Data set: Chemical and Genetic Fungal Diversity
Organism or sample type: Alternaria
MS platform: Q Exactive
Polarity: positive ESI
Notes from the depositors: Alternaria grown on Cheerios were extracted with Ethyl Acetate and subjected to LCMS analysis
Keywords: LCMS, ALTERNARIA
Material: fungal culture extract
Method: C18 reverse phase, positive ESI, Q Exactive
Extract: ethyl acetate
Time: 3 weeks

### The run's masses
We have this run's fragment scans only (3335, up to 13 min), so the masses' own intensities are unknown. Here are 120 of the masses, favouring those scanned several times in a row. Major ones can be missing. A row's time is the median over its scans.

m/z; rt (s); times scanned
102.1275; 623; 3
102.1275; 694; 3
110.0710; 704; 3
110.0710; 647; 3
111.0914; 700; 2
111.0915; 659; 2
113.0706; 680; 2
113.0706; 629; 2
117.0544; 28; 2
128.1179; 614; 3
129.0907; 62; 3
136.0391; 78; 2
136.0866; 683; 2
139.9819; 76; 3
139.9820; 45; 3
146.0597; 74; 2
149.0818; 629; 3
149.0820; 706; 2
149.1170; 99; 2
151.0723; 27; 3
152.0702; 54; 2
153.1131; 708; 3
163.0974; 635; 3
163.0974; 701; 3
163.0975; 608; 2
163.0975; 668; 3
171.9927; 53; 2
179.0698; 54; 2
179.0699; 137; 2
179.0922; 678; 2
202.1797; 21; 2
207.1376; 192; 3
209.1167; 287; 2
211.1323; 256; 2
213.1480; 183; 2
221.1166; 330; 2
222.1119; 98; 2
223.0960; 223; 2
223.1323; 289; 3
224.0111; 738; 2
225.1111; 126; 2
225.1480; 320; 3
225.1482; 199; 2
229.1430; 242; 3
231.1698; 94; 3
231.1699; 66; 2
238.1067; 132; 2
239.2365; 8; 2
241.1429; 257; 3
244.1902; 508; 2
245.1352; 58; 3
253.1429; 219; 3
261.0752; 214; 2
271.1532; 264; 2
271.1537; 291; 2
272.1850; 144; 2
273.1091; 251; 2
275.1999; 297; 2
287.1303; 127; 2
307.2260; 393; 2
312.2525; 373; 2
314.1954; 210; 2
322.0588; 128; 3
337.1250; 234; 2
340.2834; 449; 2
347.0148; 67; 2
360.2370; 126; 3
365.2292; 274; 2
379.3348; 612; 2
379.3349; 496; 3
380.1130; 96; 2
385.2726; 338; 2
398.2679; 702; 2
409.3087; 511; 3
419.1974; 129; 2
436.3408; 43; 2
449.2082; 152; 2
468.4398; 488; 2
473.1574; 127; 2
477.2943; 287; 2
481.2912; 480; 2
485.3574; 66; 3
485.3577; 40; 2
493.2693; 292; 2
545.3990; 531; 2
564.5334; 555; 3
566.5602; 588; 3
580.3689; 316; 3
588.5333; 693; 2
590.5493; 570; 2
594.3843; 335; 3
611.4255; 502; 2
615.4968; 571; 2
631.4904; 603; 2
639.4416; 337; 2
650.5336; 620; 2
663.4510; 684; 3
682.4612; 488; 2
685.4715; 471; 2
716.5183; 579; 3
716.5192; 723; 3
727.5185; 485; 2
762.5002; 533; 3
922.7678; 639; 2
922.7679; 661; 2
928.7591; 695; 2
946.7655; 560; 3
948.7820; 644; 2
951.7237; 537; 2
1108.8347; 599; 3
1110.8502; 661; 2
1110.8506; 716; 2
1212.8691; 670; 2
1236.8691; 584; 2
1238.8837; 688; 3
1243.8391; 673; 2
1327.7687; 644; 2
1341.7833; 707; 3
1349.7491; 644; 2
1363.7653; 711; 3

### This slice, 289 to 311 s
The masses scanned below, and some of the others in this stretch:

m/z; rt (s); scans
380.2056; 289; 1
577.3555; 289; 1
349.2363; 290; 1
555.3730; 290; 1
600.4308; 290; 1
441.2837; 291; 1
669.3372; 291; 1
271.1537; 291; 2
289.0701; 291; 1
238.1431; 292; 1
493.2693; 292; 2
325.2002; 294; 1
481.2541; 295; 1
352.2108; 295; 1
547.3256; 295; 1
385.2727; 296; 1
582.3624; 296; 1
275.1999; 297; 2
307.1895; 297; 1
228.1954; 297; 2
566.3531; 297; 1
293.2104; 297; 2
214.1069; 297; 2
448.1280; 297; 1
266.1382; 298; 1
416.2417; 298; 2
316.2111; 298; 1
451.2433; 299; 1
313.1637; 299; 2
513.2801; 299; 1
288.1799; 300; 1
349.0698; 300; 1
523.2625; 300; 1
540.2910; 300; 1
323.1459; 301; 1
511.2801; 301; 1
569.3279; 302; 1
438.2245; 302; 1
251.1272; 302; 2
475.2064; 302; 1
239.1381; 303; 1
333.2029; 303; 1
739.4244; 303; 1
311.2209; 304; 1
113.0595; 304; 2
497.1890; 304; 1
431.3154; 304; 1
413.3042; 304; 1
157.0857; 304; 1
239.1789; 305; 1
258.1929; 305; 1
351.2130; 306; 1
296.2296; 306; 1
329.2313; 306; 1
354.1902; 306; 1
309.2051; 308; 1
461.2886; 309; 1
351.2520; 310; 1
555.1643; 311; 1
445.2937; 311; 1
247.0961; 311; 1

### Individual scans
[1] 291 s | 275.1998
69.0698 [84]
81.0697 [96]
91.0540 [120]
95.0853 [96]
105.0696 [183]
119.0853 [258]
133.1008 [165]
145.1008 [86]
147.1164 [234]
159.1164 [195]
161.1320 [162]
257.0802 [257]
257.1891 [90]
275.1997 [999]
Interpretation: The ion is C18H27O2+. Likely class: Fatty Acyls.
Annotated peaks:
275.1997: C18H27O2+ precursor
257.1891: C18H25O+
161.1320: C12H17+
159.1164: C12H15+
147.1164: C11H15+
145.1008: C11H13+
133.1008: C10H13+
119.0853: C9H11+
105.0696: C8H9+
95.0853: C7H11+
91.0540: C7H7+
81.0697: C6H9+
69.0698: C5H9+

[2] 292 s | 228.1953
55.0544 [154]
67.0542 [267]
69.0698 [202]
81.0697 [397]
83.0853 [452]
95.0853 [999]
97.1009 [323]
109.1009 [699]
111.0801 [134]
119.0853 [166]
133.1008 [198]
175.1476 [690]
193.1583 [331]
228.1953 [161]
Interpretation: The ion is C13H26NO2+. Likely class: Fatty Acyls.
Annotated peaks:
228.1953: C13H26NO2+ precursor
193.1583: C13H21O+
175.1476: C13H19+
133.1008: C10H13+
119.0853: C9H11+
111.0801: C7H11O+
109.1009: C8H13+
97.1009: C7H13+
95.0853: C7H11+
83.0853: C6H11+
81.0697: C6H9+
69.0698: C5H9+
67.0542: C5H7+
55.0544: C4H7+

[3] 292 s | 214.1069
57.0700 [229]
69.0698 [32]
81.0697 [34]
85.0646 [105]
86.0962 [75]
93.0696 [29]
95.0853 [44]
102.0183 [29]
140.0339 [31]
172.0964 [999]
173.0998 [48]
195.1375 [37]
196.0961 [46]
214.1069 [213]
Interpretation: The ion is C10H16NO4+.
Annotated peaks:
214.1069: C10H16NO4+ precursor
196.0961: C10H14NO3+
172.0964: C8H14NO3+
95.0853: C7H11+
86.0962: C5H12N+
85.0646: C5H9O+
57.0700: C4H9+

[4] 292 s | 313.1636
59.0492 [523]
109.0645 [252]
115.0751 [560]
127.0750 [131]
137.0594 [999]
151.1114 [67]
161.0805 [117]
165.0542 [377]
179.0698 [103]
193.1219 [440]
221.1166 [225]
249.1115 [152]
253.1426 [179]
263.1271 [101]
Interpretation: The ion is C16H25O6+.
Annotated peaks:
263.1271: C15H19O4+
253.1426: C14H21O4+
249.1115: C14H17O4+
221.1166: C13H17O3+
193.1219: C12H17O2+
179.0698: C10H11O3+
165.0542: C9H9O3+
161.0805: C7H13O4+
151.1114: C10H15O+
137.0594: C8H9O2+
127.0750: C7H11O2+
115.0751: C6H11O2+
109.0645: C7H9O+
59.0492: C3H7O+

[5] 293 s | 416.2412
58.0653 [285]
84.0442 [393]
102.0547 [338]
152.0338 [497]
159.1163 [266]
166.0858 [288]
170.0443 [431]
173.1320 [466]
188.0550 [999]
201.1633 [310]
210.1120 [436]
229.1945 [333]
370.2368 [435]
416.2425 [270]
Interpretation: C24H34NO5+; most likely C24H33NO5 as [M+H]+. No structure assigned.
Annotated peaks:
416.2425: C24H34NO5+ precursor
370.2368: C23H32NO3+
229.1945: C17H25+
210.1120: C11H16NO3+
201.1633: C15H21+
188.0550: C7H10NO5+
173.1320: C13H17+
170.0443: C7H8NO4+
166.0858: C9H12NO2+
159.1163: C12H15+
152.0338: C7H6NO3+
102.0547: C4H8NO2+
84.0442: C4H6NO+
58.0653: C3H8N+

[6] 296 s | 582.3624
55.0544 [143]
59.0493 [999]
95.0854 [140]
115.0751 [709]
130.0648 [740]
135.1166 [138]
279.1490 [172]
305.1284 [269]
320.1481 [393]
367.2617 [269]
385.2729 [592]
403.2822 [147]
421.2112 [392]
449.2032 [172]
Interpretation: The ion is C31H52NO9+. A better scan would help confirm this.
Annotated peaks:
403.2822: C25H39O4+
385.2729: C25H37O3+
320.1481: C17H22NO5+
135.1166: C10H15+
115.0751: C6H11O2+
95.0854: C7H11+
59.0493: C3H7O+
55.0544: C4H7+

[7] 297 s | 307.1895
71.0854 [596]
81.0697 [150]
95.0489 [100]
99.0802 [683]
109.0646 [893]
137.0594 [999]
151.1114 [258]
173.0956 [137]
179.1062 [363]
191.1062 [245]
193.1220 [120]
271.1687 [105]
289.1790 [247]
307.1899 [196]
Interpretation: The ion is C18H27O4+.
Annotated peaks:
307.1899: C18H27O4+ precursor
289.1790: C18H25O3+
271.1687: C18H23O2+
193.1220: C12H17O2+
191.1062: C12H15O2+
179.1062: C11H15O2+
173.0956: C12H13O+
151.1114: C10H15O+
137.0594: C8H9O2+
109.0646: C7H9O+
99.0802: C6H11O+
95.0489: C6H7O+
81.0697: C6H9+
71.0854: C5H11+

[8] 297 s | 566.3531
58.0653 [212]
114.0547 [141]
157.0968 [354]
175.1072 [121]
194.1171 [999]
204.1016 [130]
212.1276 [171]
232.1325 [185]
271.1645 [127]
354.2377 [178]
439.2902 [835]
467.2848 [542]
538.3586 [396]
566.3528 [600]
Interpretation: [M+H]+ of C28H47N5O7; a weak lead is CCC1OC(=O)CCNC(=O)C(C)N(C)C(=O)C(C(C)C)N(C)C(=O)C(C(C)CC)NC(=O)C2CCCN2C1=O or something close to it. Likely class: Peptidomimetics.
Annotated peaks:
566.3528: C28H48N5O7+ precursor
538.3586: C27H48N5O6+
467.2848: C23H39N4O6+
439.2902: C22H39N4O5+
354.2377: C18H32N3O4+
271.1645: C13H23N2O4+
232.1325: C14H18NO2+
212.1276: C11H18NO3+
204.1016: C12H14NO2+
194.1171: C11H16NO2+
175.1072: C7H15N2O3+
157.0968: C7H13N2O2+
114.0547: C5H8NO2+
58.0653: C3H8N+

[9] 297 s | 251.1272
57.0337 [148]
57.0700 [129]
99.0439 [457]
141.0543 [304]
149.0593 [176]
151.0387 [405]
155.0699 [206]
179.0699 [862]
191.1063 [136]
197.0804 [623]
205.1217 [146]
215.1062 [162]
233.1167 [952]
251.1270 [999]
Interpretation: C14H19O4+; most likely C14H18O4 as [M+H]+. No structure assigned.
Annotated peaks:
251.1270: C14H19O4+ precursor
233.1167: C14H17O3+
215.1062: C14H15O2+
205.1217: C13H17O2+
197.0804: C10H13O4+
191.1063: C12H15O2+
179.0699: C10H11O3+
155.0699: C8H11O3+
151.0387: C8H7O3+
149.0593: C9H9O2+
141.0543: C7H9O3+
99.0439: C5H7O2+
57.0700: C4H9+
57.0337: C3H5O+

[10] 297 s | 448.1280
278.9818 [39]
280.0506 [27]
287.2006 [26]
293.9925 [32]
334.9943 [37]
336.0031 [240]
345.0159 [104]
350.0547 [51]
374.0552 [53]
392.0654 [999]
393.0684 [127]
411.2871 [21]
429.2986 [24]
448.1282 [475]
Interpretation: Reads as metal adduct ion.

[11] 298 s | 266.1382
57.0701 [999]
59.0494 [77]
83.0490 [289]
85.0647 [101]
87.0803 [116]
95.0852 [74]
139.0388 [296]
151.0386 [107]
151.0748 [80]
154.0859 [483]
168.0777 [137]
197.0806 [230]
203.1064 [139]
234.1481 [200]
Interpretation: Ion formula probably C14H20NO4+.
Annotated peaks:
203.1064: C13H15O2+
197.0806: C10H13O4+
168.0777: C9H12O3+•
154.0859: C8H12NO2+
151.0748: C9H11O2+
151.0386: C8H7O3+
139.0388: C7H7O3+
95.0852: C7H11+
87.0803: C5H11O+
85.0647: C5H9O+
83.0490: C5H7O+
59.0494: C3H7O+
57.0701: C4H9+

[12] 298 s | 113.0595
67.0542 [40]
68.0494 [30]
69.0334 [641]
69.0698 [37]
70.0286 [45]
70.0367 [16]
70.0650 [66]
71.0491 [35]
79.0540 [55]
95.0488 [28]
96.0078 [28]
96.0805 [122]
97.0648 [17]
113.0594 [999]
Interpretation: Low-mass fragments fit 79.0540 C6H7+, 71.0491 C4H7O+, 70.0286 C3H4NO+, 69.0698 C5H9+, 69.0334 C4H5O+, 67.0542 C5H7+.

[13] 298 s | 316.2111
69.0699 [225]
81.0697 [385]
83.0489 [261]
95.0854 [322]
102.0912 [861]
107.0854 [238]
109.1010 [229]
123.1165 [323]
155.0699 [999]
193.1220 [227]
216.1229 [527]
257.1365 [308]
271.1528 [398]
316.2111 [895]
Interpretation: Ion formula probably C16H30NO5+.
Annotated peaks:
316.2111: C16H30NO5+ precursor
271.1528: C14H23O5+
216.1229: C10H18NO4+
155.0699: C8H11O3+
123.1165: C9H15+
109.1010: C8H13+
107.0854: C8H11+
102.0912: C5H12NO+
95.0854: C7H11+
83.0489: C5H7O+
81.0697: C6H9+
69.0699: C5H9+

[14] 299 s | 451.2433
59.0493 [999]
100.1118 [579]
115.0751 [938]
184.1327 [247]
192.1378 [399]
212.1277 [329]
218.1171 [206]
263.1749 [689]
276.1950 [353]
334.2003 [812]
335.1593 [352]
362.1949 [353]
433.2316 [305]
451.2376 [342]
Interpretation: Ion formula probably C23H35N2O7+.
Annotated peaks:
451.2376: C23H35N2O7+ precursor
433.2316: C23H33N2O6+
362.1949: C20H28NO5+
335.1593: C17H23N2O5+
334.2003: C19H28NO4+
276.1950: C17H26NO2+
263.1749: C15H23N2O2+
218.1171: C13H16NO2+
212.1277: C11H18NO3+
192.1378: C12H18NO+
184.1327: C10H18NO2+
115.0751: C6H11O2+
100.1118: C6H14N+
59.0493: C3H7O+

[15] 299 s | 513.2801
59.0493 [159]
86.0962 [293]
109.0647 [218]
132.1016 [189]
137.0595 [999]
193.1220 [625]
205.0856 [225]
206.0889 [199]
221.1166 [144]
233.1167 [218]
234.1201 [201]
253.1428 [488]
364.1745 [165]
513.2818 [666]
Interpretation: Tentative formulas, best first: C25H41N2O9+, score 0.82. If C25H41N2O9+: assigned product ions: 364.1745 C19H26NO6+, 253.1428 C14H21O4+, 233.1167 C14H17O3+, 221.1166 C13H17O3+, 205.0856 C12H13O3+, 193.1220 C12H17O2+, 137.0595 C8H9O2+, 132.1016 C6H14NO2+, 109.0647 C7H9O+, 86.0962 C5H12N+, 59.0493 C3H7O+.

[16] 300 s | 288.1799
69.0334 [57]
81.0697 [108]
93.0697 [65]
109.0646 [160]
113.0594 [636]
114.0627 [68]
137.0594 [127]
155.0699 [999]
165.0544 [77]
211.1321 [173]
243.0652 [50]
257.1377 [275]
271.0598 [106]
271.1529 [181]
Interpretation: The ion is C14H26NO5+.
Annotated peaks:
271.1529: C14H23O5+
257.1377: C13H21O5+
211.1321: C12H19O3+
155.0699: C8H11O3+
137.0594: C8H9O2+
113.0594: C6H9O2+
109.0646: C7H9O+
93.0697: C7H9+
81.0697: C6H9+
69.0334: C4H5O+

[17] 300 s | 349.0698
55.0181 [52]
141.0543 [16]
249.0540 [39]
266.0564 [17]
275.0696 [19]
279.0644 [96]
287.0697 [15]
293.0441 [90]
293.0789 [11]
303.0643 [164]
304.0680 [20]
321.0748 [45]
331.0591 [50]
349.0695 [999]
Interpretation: The ion is C20H13O6+.
Annotated peaks:
349.0695: C20H13O6+ precursor
331.0591: C20H11O5+
321.0748: C19H13O5+
303.0643: C19H11O4+
293.0441: C17H9O5+
287.0697: C19H11O3+
279.0644: C17H11O4+
275.0696: C18H11O3+
266.0564: C16H10O4+•
249.0540: C16H9O3+
55.0181: C3H3O+

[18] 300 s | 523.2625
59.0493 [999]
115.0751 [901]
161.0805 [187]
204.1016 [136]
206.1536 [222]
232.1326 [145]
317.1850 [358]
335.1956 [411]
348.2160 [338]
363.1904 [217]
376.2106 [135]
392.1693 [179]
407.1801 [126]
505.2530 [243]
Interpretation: Tentative formulas, best first: C26H39N2O9+, score 0.32. Precursor loses H2O to 505.2530. Low-mass fragments fit 161.0805 C7H13O4+, 115.0751 C6H11O2+, 59.0493 C3H7O+.

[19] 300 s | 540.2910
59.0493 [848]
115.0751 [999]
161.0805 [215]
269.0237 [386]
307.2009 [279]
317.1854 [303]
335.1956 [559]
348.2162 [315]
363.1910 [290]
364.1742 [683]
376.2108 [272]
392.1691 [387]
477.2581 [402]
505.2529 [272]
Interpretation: Tentative formulas, best first: C26H42N3O9+, score 0.55. If C26H42N3O9+: fragments: 505.2529 C26H37N2O8+, 477.2581 C25H37N2O7+, 392.1691 C20H26NO7+, 376.2108 C21H30NO5+, 364.1742 C19H26NO6+, 363.1910 C19H27N2O5+, 348.2162 C20H30NO4+, 335.1956 C18H27N2O4+, 317.1854 C18H25N2O3+, 307.2009 C17H27N2O3+, 161.0805 C7H13O4+, 115.0751 C6H11O2+, 59.0493 C3H7O+. Precursor loses H2O + NH3 to 505.2529.

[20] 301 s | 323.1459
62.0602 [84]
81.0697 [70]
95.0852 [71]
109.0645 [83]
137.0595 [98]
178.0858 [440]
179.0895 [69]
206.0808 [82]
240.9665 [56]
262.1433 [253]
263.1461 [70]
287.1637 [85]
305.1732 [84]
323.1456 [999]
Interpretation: Ion formula probably C15H24NaO6+. Another ion of the same compound would help confirm this.

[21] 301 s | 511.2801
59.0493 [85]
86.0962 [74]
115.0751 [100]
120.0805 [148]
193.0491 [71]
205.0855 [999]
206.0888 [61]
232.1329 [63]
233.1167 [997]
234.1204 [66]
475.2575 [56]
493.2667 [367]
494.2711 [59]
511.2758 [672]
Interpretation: Low-mass fragments fit 120.0805 C8H10N+, 115.0751 C6H11O2+, 86.0962 C5H12N+, 59.0493 C3H7O+.

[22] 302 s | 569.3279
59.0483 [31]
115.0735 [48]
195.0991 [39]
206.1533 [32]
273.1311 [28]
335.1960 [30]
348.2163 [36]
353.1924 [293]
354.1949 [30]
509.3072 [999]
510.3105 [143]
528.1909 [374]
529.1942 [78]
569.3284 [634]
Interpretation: C28H50NaO10+; most likely C28H50O10 as [M+Na]+. No structure assigned. Likely class: Prenol lipids.
Possible structures for C28H50O10 [M+Na]+ (probability):
18% Cosmosporaside H, CC(=O)OC(CC(O)C(C)(O)CCC=C(C)C)C(C)=CCOC(C(O)CO)C(O)C(CO)OCC=C(C)C
82% something else
Annotated peaks:
569.3284: C28H50NaO10+ precursor
509.3072: C26H46NaO8+
353.1924: C17H30NaO6+

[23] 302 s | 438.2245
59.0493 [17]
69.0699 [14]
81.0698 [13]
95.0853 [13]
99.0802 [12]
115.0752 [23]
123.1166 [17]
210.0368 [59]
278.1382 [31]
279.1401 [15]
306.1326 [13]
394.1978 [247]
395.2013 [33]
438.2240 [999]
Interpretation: Appears at about the same time as scan 5, and together they fit one molecule, C24H33NO5, as [M+H]+ there and [M+Na]+ here. That would make the ion C24H33NNaO5+.
Annotated peaks:
438.2240: C24H33NNaO5+ precursor
394.1978: C22H29NNaO4+
306.1326: C16H20NO5+
278.1382: C15H20NO4+
210.0368: C7H9NNaO5+
123.1166: C9H15+
115.0752: C6H11O2+
99.0802: C6H11O+
95.0853: C7H11+
81.0698: C6H9+
69.0699: C5H9+
59.0493: C3H7O+

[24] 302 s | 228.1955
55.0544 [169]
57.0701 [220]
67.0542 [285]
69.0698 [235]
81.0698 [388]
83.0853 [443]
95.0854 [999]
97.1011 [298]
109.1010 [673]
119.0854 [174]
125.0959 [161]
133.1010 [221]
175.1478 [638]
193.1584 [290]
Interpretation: The ion is C13H26NO2+. Likely class: Fatty Acyls.
Annotated peaks:
193.1584: C13H21O+
175.1478: C13H19+
133.1010: C10H13+
125.0959: C8H13O+
119.0854: C9H11+
109.1010: C8H13+
97.1011: C7H13+
95.0854: C7H11+
83.0853: C6H11+
81.0698: C6H9+
69.0698: C5H9+
67.0542: C5H7+
57.0701: C4H9+
55.0544: C4H7+

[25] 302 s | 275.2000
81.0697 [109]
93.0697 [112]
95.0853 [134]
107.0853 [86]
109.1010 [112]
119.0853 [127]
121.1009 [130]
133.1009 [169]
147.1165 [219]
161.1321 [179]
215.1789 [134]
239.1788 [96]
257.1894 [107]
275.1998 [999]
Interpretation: The ion is C18H27O2+. Likely class: Fatty Acyls.
Annotated peaks:
275.1998: C18H27O2+ precursor
257.1894: C18H25O+
239.1788: C18H23+
215.1789: C16H23+
161.1321: C12H17+
147.1165: C11H15+
133.1009: C10H13+
121.1009: C9H13+
119.0853: C9H11+
109.1010: C8H13+
107.0853: C8H11+
95.0853: C7H11+
93.0697: C7H9+
81.0697: C6H9+

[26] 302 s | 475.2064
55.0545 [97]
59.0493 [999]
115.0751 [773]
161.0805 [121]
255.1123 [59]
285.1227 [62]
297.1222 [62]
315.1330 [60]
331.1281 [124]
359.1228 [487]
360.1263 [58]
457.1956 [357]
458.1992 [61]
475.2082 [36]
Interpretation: Ion formula probably C24H31N2O8+.
Annotated peaks:
475.2082: C24H31N2O8+ precursor
457.1956: C24H29N2O7+
359.1228: C18H19N2O6+
331.1281: C17H19N2O5+
315.1330: C17H19N2O4+
297.1222: C17H17N2O3+
285.1227: C16H17N2O3+
255.1123: C15H15N2O2+
161.0805: C7H13O4+
115.0751: C6H11O2+
59.0493: C3H7O+
55.0545: C4H7+

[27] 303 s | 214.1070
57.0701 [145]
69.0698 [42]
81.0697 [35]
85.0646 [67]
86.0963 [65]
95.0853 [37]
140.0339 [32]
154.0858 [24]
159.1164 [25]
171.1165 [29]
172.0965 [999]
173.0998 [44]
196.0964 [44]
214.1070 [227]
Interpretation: The ion is C10H16NO4+.
Annotated peaks:
214.1070: C10H16NO4+ precursor
196.0964: C10H14NO3+
172.0965: C8H14NO3+
86.0963: C5H12N+
85.0646: C5H9O+
69.0698: C5H9+
57.0701: C4H9+

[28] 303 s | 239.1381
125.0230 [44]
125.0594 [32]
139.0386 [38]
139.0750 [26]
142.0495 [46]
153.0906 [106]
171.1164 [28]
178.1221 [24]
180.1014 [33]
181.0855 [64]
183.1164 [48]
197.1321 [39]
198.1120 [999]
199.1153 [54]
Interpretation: Ion formula probably C12H19N2O3+.
Annotated peaks:
198.1120: C10H16NO3+
181.0855: C10H13O3+
153.0906: C9H13O2+
142.0495: C6H8NO3+
125.0230: C6H5O3+

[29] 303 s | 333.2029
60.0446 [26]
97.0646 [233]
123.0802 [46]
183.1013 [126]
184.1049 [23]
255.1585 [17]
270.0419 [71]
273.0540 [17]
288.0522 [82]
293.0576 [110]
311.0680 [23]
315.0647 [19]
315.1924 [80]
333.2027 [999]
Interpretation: C18H30NaO4+; most likely C18H30O4 as [M+Na]+. No structure assigned. A better scan would help confirm this.
Annotated peaks:
333.2027: C18H30NaO4+ precursor
315.1924: C18H28NaO3+
255.1585: C14H23O4+
183.1013: C10H15O3+
123.0802: C8H11O+
97.0646: C6H9O+

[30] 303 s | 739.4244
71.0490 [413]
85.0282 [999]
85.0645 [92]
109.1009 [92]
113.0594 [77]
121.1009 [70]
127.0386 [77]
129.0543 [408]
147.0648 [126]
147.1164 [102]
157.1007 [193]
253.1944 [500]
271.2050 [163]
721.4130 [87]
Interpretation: [M+H]+ of C39H62O13; a weak lead is CC1OC(OC2C(OC3CCC4(C)C(=CCC5C4CCC4(C)C5CC5OC6(CCC(CO)CO6)C(C)C54)C3)OC(CO)C(O)C2O)C(O)C(O)C1O or something close to it. Likely class: Steroids and steroid derivatives.
Annotated peaks:
721.4130: C39H61O12+
271.2050: C19H27O+
253.1944: C19H25+
157.1007: C12H13+
147.1164: C11H15+
147.0648: C6H11O4+
129.0543: C6H9O3+
127.0386: C6H7O3+
121.1009: C9H13+
113.0594: C6H9O2+
109.1009: C8H13+
85.0645: C5H9O+
85.0282: C4H5O2+
71.0490: C4H7O+

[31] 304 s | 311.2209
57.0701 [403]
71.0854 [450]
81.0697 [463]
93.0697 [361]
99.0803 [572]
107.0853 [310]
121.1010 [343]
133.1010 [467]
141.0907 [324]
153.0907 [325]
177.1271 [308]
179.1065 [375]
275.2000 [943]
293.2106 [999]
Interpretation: Appears at about the same time as scan 29, and together they fit one molecule, C18H30O4, as [M+Na]+ there and [M+H]+ here. So this ion is probably C18H31O4+.
Annotated peaks:
293.2106: C18H29O3+
275.2000: C18H27O2+
179.1065: C11H15O2+
177.1271: C12H17O+
153.0907: C9H13O2+
141.0907: C8H13O2+
133.1010: C10H13+
121.1010: C9H13+
107.0853: C8H11+
99.0803: C6H11O+
93.0697: C7H9+
81.0697: C6H9+
71.0854: C5H11+
57.0701: C4H9+

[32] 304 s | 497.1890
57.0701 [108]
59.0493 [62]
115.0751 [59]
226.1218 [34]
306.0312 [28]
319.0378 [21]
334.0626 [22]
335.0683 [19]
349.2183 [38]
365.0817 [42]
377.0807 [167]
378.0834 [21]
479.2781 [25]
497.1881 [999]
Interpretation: Ion formula probably C24H30N2NaO8+. Another ion of the same compound would help confirm this.

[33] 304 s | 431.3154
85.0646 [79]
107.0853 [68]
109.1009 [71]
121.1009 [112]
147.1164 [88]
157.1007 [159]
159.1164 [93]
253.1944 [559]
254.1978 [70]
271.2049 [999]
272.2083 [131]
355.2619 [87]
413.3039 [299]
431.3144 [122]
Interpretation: C27H43O4+; most likely C27H42O4 as [M+H]+. No structure assigned. Likely class: Steroids and steroid derivatives.
Annotated peaks:
431.3144: C27H43O4+ precursor
413.3039: C27H41O3+
355.2619: C24H35O2+
271.2049: C19H27O+
253.1944: C19H25+
159.1164: C12H15+
157.1007: C12H13+
147.1164: C11H15+
121.1009: C9H13+
109.1009: C8H13+
107.0853: C8H11+
85.0646: C5H9O+

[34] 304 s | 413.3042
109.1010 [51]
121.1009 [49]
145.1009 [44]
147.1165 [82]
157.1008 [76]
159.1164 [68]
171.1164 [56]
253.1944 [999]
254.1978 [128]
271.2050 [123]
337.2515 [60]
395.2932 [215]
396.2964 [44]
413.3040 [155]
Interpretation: Elutes with scan 33, and the two masses fit one molecule, C27H42O4, as [M+H]+ there and [M+H-H2O]+ here. So this ion is probably C27H41O3+.
Annotated peaks:
413.3040: C27H41O3+ precursor
395.2932: C27H39O2+
271.2050: C19H27O+
253.1944: C19H25+
171.1164: C13H15+
159.1164: C12H15+
157.1008: C12H13+
147.1165: C11H15+
145.1009: C11H13+
121.1009: C9H13+
109.1010: C8H13+

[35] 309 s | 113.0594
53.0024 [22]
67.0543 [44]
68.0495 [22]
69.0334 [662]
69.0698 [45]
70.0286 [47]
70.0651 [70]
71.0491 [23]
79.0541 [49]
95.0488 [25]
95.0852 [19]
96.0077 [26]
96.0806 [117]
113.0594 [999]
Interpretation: Low-mass fragments fit 79.0541 C6H7+, 70.0286 C3H4NO+, 69.0698 C5H9+, 69.0334 C4H5O+, 67.0543 C5H7+.

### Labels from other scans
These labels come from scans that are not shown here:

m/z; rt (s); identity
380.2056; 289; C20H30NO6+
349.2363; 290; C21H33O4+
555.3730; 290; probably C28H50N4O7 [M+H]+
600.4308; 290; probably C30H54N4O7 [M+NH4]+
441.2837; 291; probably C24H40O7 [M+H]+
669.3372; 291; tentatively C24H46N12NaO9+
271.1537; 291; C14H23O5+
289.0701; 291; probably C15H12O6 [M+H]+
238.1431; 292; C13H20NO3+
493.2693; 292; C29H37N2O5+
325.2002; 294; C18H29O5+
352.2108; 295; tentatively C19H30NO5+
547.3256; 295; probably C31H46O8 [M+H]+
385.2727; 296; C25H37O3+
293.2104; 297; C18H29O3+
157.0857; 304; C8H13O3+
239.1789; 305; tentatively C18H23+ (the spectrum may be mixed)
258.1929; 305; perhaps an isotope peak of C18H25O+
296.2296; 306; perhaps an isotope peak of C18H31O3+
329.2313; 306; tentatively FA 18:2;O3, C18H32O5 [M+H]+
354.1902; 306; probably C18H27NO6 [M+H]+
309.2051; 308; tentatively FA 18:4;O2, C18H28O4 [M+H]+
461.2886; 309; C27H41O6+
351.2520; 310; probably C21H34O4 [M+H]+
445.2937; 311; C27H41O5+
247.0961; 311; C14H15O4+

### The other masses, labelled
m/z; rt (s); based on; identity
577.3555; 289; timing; probably [M+Na]+ of the molecule that gives 555.3730 (C28H50N4O7)
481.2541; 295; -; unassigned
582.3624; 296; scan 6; probably C31H52NO9+
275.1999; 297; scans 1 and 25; C18H27O2+
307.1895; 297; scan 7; C18H27O4+
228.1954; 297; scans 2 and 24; C13H26NO2+
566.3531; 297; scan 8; tentatively CCC1OC(=O)CCNC(=O)C(C)N(C)C(=O)C(C(C)C)N(C)C(=O)C(C(C)CC)NC(=O)C2CCCN2C1=O or an isomer, C28H47N5O7 [M+H]+
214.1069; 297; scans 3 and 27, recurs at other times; C10H16NO4+ (perhaps background, or a peak's tail)
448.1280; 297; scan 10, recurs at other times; probably a metal adduct ion (perhaps background, or a peak's tail)
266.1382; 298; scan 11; tentatively C14H20NO4+
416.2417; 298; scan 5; probably C24H33NO5 [M+H]+
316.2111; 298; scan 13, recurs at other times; tentatively C16H30NO5+ (perhaps background, or a peak's tail)
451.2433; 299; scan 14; tentatively C23H35N2O7+
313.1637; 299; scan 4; C16H25O6+
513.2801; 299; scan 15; unassigned
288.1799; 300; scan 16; C14H26NO5+
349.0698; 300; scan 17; C20H13O6+
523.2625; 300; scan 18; unassigned
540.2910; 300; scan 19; unassigned
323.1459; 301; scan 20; tentatively C15H24NaO6+
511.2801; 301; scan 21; unassigned
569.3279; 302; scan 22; probably C28H50O10 [M+Na]+
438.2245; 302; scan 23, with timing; probably [M+Na]+ of the molecule that gives 416.2417 (C24H33NO5)
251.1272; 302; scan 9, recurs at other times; probably C14H18O4 [M+H]+ (perhaps background, or a peak's tail)
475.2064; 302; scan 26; tentatively C24H31N2O8+
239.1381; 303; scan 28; tentatively C12H19N2O3+
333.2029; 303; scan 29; probably C18H30O4 [M+Na]+
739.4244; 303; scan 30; tentatively CC1OC(OC2C(OC3CCC4(C)C(=CCC5C4CCC4(C)C5CC5OC6(CCC(CO)CO6)C(C)C54)C3)OC(CO)C(O)C2O)C(O)C(O)C1O or an isomer, C39H62O13 [M+H]+
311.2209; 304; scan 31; C18H31O4+
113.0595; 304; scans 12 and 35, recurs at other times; unassigned (perhaps background, or a peak's tail)
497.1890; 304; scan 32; tentatively C24H30N2NaO8+
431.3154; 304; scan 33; probably C27H42O4 [M+H]+
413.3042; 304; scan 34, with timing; probably [M+H-H2O]+ of the molecule that gives 431.3154 (C27H42O4)
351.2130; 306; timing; probably [M+Na]+ of the molecule that gives 329.2313 (tentatively FA 18:2;O3)
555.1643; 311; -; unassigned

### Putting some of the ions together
- At 290 s, 2 masses probably come from one molecule, C28H50N4O7: 555.3730 [M+H]+ and 577.3555 [M+Na]+.
- At 298 s, 2 masses probably come from one molecule, C24H33NO5: 416.2417 [M+H]+ and 438.2245 [M+Na]+.
- At 304 s, 2 masses probably come from one molecule, C27H42O4: 431.3154 [M+H]+ and 413.3042 [M+H-H2O]+.
- At 306 s, 2 masses probably come from one molecule, tentatively FA 18:2;O3 (C18H32O5): 329.2313 [M+H]+ and 351.2130 [M+Na]+.